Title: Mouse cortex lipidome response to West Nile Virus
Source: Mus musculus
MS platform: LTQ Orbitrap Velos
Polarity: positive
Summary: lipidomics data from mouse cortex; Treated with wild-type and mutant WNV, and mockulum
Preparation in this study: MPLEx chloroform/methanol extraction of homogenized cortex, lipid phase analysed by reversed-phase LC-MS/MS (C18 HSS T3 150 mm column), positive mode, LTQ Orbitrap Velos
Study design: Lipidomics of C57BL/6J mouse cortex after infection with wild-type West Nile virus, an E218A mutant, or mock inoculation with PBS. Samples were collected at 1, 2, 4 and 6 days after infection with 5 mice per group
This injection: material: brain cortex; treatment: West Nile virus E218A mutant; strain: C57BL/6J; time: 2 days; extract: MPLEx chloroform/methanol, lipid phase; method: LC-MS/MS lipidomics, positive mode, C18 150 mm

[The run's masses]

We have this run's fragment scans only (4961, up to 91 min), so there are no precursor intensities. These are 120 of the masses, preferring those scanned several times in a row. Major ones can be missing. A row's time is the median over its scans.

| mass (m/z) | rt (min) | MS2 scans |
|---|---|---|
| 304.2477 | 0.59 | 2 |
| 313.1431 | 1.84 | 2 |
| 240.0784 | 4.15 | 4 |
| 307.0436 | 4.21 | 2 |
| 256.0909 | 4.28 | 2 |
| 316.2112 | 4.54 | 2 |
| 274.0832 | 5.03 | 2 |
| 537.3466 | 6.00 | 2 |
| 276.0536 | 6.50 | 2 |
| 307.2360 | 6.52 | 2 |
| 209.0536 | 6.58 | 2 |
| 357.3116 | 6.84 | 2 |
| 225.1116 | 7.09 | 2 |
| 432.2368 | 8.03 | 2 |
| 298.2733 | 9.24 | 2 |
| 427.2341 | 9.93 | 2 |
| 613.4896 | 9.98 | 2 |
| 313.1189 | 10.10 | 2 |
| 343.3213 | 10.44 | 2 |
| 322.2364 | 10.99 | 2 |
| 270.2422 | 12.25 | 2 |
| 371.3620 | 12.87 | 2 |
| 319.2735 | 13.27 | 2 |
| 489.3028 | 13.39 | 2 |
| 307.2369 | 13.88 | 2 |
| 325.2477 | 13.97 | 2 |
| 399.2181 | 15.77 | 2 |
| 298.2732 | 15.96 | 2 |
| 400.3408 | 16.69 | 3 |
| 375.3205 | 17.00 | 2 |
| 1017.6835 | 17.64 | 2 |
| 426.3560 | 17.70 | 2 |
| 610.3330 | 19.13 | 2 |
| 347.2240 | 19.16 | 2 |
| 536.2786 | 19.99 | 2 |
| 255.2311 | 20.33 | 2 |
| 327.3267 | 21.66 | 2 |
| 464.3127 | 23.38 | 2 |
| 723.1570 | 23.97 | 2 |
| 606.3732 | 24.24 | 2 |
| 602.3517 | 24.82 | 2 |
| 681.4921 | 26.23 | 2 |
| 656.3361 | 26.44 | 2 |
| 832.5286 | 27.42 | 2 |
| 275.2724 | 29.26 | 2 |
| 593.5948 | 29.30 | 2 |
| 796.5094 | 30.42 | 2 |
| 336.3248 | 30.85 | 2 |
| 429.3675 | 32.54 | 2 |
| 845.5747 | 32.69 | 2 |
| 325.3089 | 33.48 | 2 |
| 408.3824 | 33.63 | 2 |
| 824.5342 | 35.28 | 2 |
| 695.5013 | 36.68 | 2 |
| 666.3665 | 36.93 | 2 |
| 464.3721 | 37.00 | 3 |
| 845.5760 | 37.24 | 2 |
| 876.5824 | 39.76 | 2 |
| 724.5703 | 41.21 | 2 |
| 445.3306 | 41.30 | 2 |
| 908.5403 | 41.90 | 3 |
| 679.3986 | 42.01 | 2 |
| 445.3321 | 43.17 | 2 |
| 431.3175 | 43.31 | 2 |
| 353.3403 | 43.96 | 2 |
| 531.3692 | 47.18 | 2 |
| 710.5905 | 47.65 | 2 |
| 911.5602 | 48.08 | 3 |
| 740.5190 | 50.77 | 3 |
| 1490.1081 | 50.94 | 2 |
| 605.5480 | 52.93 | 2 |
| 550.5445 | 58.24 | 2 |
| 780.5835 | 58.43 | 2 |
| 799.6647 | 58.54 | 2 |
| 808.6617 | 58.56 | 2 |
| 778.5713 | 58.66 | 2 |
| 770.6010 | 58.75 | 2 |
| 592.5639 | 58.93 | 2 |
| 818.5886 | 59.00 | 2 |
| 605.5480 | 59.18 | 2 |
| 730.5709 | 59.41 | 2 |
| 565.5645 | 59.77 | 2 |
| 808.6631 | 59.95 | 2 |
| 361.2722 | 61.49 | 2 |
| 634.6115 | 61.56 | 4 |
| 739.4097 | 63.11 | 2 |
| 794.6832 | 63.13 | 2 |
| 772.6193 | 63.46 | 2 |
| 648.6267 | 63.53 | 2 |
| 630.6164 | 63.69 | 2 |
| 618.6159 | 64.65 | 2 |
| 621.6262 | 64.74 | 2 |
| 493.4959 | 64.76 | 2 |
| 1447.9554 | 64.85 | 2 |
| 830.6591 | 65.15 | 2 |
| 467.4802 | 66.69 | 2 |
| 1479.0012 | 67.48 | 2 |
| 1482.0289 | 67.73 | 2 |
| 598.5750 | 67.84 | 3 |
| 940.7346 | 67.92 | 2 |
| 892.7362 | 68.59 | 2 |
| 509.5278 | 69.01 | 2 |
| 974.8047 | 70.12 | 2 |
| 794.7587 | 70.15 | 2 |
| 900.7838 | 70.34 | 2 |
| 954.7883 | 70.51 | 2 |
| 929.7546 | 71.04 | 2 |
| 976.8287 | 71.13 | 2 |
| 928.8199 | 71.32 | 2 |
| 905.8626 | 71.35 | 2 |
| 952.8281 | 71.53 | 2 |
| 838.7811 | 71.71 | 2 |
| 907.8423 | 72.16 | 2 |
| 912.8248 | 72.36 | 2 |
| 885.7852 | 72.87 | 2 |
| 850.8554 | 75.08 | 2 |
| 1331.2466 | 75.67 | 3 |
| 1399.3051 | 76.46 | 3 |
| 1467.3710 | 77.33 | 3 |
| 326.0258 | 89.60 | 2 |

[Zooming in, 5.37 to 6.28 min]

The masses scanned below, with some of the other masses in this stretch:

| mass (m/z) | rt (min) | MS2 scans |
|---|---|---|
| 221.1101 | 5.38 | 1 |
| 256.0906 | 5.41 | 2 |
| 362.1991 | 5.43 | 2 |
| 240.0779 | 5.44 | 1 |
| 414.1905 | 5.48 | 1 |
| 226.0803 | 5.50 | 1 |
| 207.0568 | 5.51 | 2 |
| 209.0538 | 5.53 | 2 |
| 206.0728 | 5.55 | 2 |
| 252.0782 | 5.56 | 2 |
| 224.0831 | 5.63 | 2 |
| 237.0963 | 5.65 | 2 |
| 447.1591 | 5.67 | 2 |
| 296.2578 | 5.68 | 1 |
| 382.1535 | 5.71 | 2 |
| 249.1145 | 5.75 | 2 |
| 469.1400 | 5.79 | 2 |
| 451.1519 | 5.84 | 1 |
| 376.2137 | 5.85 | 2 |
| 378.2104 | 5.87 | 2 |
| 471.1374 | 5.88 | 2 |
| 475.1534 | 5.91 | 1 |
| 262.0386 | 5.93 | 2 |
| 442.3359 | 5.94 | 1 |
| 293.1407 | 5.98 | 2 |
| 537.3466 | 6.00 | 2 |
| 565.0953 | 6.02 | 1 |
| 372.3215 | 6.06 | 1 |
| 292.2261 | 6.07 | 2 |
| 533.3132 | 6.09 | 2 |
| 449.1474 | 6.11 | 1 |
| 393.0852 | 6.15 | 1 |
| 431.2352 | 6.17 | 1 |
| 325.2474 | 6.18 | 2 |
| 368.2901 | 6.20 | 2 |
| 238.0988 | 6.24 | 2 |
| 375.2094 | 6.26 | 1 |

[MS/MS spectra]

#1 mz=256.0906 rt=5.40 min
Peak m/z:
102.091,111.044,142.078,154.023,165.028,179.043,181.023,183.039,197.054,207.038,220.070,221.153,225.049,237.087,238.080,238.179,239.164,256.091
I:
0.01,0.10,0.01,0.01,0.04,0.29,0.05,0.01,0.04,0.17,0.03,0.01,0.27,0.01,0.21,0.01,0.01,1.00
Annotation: Losses from the precursor: H2O to 238.080, CH5N to 225.049, 2 H2O to 220.070, C3H9NO2 to 165.028.

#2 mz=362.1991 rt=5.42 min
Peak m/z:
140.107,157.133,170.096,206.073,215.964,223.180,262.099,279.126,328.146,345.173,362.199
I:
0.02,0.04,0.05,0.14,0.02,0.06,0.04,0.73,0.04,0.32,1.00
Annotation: Losses from the precursor: NH3 to 345.173. Low-mass fragments fit 170.096 C12H12N+, 157.133 C8H17N2O+. Ranked ion formulas (unconfirmed): C20H29ClN3O+ 0.49.

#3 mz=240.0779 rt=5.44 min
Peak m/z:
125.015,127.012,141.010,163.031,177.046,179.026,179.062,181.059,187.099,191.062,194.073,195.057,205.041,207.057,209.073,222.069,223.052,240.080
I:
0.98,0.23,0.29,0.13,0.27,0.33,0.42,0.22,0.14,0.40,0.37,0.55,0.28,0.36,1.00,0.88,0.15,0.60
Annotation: Likely formula C12H14ClNO2 ([M+H]+, ion C12H15ClNO2+). Confidence 0.94.
Structure candidates for C12H14ClNO2 [M+H]+, most likely first: Hydroxynorketamine, NC1(c2ccccc2Cl)CCCC(O)C1=O (21%); O=C1CCCCC1(NO)c1ccccc1Cl (in silico) (6%); something else (73%)
Peak assignments: 240.080 C12H15ClNO2+ (precursor); 223.052 C12H12ClO2+ (NH3 lost); 222.069 C12H13ClNO+ (H2O lost); 205.041 C12H10ClO+ (H2O + NH3 lost); 195.057 C11H12ClO+ (CH3NO lost); 194.073 C11H13ClN+ (CH2O2 lost); 187.099 C12H13NO+•; 179.062 C11H12Cl+ (CH3NO2 lost); 179.026 C10H8ClO+ (C2H7NO lost); 177.046 C11H10Cl+ (CH5NO2 lost); 163.031 C10H8Cl+ (C2H7NO2 lost); 141.010 C7H6ClO+ (C5H9NO lost); 125.015 C7H6Cl+ (C5H9NO2 lost)

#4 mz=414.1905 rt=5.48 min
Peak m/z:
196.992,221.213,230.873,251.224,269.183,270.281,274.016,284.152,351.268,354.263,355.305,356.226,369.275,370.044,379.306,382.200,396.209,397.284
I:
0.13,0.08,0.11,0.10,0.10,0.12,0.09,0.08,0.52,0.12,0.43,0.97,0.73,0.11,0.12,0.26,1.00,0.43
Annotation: Best ion formula, uncertain: C21H30ClN3NaO2+. Another ion of the same compound would help confirm this. Much of the strong signal is not assigned to this ion.

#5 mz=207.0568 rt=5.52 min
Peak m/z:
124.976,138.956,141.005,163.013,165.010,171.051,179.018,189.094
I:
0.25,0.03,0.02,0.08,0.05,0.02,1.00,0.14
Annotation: Ion formula C12H12ClO+; adduct and structure open. A better scan would help confirm this. Much of the strong signal is not assigned to this ion.

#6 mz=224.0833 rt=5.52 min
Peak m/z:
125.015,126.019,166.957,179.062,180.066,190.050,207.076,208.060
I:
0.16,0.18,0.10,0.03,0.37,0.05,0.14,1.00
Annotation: Best ion formula, uncertain: C12H15ClNO+. Much of the strong signal is not assigned to this ion.

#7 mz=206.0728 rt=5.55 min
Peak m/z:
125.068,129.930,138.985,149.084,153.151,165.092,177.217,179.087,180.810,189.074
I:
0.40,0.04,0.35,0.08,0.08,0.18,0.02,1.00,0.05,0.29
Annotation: Ion formula C12H13ClN+; adduct and structure open. A better scan would help confirm this. Much of the strong signal is not assigned to this ion.

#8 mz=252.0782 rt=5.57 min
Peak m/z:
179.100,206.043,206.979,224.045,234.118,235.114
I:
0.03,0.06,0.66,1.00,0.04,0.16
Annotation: Ion formula C13H15ClNO2+; adduct and structure open. A better scan would help confirm this.

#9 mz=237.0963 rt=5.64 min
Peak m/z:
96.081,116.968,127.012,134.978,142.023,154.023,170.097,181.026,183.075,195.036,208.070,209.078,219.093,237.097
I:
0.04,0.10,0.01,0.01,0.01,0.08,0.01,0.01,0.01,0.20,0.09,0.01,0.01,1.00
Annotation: No confident match or formula.

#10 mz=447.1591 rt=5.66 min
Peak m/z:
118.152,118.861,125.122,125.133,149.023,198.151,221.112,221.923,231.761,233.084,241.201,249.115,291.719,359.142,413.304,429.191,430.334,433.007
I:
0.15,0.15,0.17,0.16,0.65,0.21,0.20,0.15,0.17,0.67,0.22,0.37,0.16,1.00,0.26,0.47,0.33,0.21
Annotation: Best ion formula, uncertain: C24H29Cl2N2O2+. Another ion of the same compound would help confirm this.

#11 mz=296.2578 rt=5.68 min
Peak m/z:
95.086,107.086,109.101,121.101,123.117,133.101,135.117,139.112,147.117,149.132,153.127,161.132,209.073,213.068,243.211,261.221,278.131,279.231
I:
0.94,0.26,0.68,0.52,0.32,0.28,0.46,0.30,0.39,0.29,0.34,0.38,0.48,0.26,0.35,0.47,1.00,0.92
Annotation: Best ion formula, uncertain: C18H34NO2+. Confidence 0.83.
Peak assignments: 279.231 C18H31O2+ (NH3 lost); 261.221 C18H29O+ (H2O + NH3 lost); 243.211 C18H27+ (2 H2O + NH3 lost); 161.132 C12H17+; 153.127 C10H17O+ (C8H17NO lost); 149.132 C11H17+ (C7H17NO2 lost); 147.117 C11H15+; 139.112 C9H15O+ (C9H19NO lost); 135.117 C10H15+ (C8H19NO2 lost); 133.101 C10H13+; 123.117 C9H15+ (C9H19NO2 lost); 121.101 C9H13+ (C9H21NO2 lost); 109.101 C8H13+ (C10H21NO2 lost); 107.086 C8H11+ (C10H23NO2 lost); 95.086 C7H11+

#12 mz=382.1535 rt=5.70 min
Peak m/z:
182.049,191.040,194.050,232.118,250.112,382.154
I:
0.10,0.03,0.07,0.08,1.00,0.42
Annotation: [M+H]+ of C16H23N5O4S, probably CSc1nc(NCC=C(C)C)c2ncn(C3OC(CO)C(O)C3O)c2n1. Confidence 0.72. Likely class: Purine nucleosides.
Structure candidates for C16H23N5O4S [M+H]+, most likely first: CSc1nc(NCC=C(C)C)c2ncn(C3OC(CO)C(O)C3O)c2n1 (72%); something else (28%)
Peak assignments: 382.154 C16H24N5O4S+ (precursor); 250.112 C11H16N5S+ (C5H8O4 lost); 194.050 C7H8N5S+ (C9H16O4 lost); 182.049 C6H8N5S+

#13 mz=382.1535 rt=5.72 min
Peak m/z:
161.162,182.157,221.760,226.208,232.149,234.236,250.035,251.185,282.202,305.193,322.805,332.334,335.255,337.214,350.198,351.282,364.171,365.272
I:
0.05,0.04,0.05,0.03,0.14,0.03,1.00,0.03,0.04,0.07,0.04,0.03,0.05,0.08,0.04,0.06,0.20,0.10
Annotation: Ion formula C16H24N5O4S+; adduct and structure open. A better scan would help confirm this. Much of the strong signal is not assigned to this ion.

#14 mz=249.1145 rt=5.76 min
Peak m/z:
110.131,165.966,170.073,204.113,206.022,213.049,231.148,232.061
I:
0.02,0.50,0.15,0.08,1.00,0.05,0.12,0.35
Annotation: Ion formula C14H18ClN2+; adduct and structure open. A better scan would help confirm this. Much of the strong signal is not assigned to this ion.

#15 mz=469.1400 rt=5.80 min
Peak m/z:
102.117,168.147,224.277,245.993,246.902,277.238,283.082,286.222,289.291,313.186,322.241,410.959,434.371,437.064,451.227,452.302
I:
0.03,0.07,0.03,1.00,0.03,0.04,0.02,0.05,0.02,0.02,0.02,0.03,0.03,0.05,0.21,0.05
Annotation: [2M+Na]+ of C12H14ClNO, probably Norketamine, NC1(c2ccccc2Cl)CCCCC1=O. Another ion of the same compound would help confirm this. Confidence 0.74.

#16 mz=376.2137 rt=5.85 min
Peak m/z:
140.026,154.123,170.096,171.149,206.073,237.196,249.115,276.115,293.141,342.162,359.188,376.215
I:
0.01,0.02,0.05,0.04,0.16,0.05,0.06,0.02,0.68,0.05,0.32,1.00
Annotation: Likely formula C21H30ClN3O ([M+H]+, ion C21H31ClN3O+). Confidence 0.78.
Peak assignments: 376.215 C21H31ClN3O+ (precursor); 359.188 C21H28ClN2O+ (NH3 lost); 293.141 C16H22ClN2O+ (C5H9N lost); 249.115 C14H18ClN2+ (C7H13NO lost); 237.196 C14H25N2O+ (C7H6ClN lost); 206.073 C12H13ClN+ (C9H18N2O lost); 171.149 C9H19N2O+; 170.096 C12H12N+

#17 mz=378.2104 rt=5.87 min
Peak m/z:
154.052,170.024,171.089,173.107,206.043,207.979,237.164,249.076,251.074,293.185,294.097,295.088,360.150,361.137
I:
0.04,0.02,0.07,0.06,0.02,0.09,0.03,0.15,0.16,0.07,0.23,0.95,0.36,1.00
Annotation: Best ion formula, uncertain: C21H31ClN3O+. What was isolated is the M+2 isotope of that ion.

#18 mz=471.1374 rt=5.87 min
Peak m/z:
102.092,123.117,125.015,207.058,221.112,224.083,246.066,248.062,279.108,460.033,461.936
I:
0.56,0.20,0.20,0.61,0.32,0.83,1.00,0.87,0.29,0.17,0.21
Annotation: Low-mass fragments fit 123.117 C9H15+, 102.092 C5H12NO+.

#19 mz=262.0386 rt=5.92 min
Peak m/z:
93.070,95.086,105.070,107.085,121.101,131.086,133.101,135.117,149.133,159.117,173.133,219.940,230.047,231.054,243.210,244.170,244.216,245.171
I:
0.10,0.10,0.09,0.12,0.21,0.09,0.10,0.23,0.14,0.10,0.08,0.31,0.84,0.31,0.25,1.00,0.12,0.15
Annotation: Best ion formula, uncertain: C12H14ClKNO+. Another ion of the same compound would help confirm this.

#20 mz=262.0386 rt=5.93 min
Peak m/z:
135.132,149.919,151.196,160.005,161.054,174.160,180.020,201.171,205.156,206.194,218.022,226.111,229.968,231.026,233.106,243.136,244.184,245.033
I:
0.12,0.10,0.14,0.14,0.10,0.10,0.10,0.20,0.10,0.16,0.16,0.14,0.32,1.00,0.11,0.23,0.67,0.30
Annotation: No confident match or formula.

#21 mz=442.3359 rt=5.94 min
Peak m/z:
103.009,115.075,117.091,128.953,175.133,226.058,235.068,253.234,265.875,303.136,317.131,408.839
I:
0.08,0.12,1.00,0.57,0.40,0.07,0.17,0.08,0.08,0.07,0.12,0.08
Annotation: [M+NH4]+ of C21H44O8, probably PPG (7), CC(O)COC(C)COC(C)COC(C)COC(C)COC(C)COC(C)CO. Confidence 0.77.
Structure candidates for C21H44O8 [M+NH4]+, most likely first: PPG (7), CC(O)COC(C)COC(C)COC(C)COC(C)COC(C)COC(C)CO (77%); something else (23%)
Peak assignments: 175.133 C9H19O3+; 117.091 C6H13O2+; 115.075 C6H11O2+

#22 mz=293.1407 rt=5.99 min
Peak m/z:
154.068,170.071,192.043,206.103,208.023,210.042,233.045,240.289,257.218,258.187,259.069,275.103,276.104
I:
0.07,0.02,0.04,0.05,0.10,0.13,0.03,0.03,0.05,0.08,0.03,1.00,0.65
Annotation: Ion formula C16H22ClN2O+; adduct and structure open. A better scan would help confirm this. Much of the strong signal is not assigned to this ion.

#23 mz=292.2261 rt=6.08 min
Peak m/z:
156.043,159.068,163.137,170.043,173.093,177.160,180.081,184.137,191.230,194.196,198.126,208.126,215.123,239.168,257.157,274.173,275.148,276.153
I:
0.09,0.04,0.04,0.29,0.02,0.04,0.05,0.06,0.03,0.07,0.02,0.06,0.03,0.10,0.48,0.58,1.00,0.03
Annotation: Best ion formula, uncertain: C18H30NO2+. Much of the strong signal is not assigned to this ion.

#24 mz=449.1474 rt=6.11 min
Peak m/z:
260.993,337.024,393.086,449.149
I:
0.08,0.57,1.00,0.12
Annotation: Best ion formula, uncertain: C19H31O8P2+. A better scan would help confirm this. Confidence 0.70.
Structure candidates for C19H30O8P2 [M+H]+, most likely first: CC(C)(C)c1ccc(OP2(=O)OCC3(COP(=O)(O)OC3)CO2)c(C(C)(C)C)c1 (32%); something else (68%)
Peak assignments: 449.149 C19H31O8P2+ (precursor); 393.086 C15H23O8P2+ (C4H8 lost); 337.024 C11H15O8P2+ (C8H16 lost); 260.993 C5H11O8P2+ (C14H20 lost)

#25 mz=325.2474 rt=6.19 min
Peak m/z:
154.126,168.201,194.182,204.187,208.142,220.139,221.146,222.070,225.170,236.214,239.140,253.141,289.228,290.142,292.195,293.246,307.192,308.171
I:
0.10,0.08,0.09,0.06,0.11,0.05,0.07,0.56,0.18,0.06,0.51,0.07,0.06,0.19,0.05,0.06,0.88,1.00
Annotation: Ion formula C18H33N2O3+; adduct and structure open. A better scan would help confirm this. Much of the strong signal is not assigned to this ion.

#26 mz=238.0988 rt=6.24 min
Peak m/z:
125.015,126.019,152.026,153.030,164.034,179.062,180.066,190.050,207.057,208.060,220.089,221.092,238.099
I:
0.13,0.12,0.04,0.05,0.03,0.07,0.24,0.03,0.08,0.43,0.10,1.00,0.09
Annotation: Ion formula C13H17ClNO+; adduct and structure open. Much of the strong signal is not assigned to this ion.

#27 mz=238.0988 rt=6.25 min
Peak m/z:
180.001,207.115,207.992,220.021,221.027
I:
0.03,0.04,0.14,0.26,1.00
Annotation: Ion formula C13H17ClNO+; adduct and structure open. A better scan would help confirm this. Much of the strong signal is not assigned to this ion.

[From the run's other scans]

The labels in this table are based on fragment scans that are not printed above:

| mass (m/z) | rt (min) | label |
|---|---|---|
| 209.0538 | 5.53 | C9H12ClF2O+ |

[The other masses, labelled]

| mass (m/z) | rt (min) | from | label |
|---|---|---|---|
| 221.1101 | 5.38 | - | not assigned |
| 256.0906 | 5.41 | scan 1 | not assigned |
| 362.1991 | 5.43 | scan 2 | not assigned |
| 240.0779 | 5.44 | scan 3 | probably C12H14ClNO2 [M+H]+ |
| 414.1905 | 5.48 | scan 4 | tentatively C21H30ClN3NaO2+ (the spectrum may be mixed) |
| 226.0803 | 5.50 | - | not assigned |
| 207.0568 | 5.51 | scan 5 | probably C12H12ClO+ (the spectrum may be mixed) |
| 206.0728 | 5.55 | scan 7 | probably C12H13ClN+ (the spectrum may be mixed) |
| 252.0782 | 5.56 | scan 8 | probably C13H15ClNO2+ |
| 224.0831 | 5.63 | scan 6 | tentatively C12H15ClNO+ (the spectrum may be mixed) |
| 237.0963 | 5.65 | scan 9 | not assigned |
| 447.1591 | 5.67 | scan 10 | tentatively C24H29Cl2N2O2+ |
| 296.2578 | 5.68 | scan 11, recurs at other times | tentatively C18H34NO2+ (perhaps background, or a peak's tail) |
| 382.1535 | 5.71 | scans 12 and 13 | likely CSc1nc(NCC=C(C)C)c2ncn(C3OC(CO)C(O)C3O)c2n1, C16H23N5O4S [M+H]+ |
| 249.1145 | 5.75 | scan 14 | probably C14H18ClN2+ (the spectrum may be mixed) |
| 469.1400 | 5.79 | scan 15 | likely Norketamine, C12H14ClNO [2M+Na]+ |
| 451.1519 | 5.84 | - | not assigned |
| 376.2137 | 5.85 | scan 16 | probably C21H30ClN3O [M+H]+ |
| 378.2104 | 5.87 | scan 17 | perhaps an isotope peak of C21H31ClN3O+ |
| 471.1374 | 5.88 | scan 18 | not assigned |
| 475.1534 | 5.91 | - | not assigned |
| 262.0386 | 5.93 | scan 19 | tentatively C12H14ClKNO+ |
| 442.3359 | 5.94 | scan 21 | likely PPG (7), C21H44O8 [M+NH4]+, usually a lab contaminant |
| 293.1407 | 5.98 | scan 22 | probably C16H22ClN2O+ (the spectrum may be mixed) |
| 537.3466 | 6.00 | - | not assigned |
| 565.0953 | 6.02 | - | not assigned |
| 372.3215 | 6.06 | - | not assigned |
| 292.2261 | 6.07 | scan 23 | tentatively C18H30NO2+ (the spectrum may be mixed) |
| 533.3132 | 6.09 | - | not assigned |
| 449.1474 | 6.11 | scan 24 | tentatively C19H31O8P2+ |
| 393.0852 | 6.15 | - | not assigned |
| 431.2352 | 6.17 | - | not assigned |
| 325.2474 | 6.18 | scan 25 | probably C18H33N2O3+ (the spectrum may be mixed) |
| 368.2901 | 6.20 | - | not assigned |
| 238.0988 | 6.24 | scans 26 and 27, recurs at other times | probably C13H17ClNO+ (the spectrum may be mixed) (perhaps background, or a peak's tail) |
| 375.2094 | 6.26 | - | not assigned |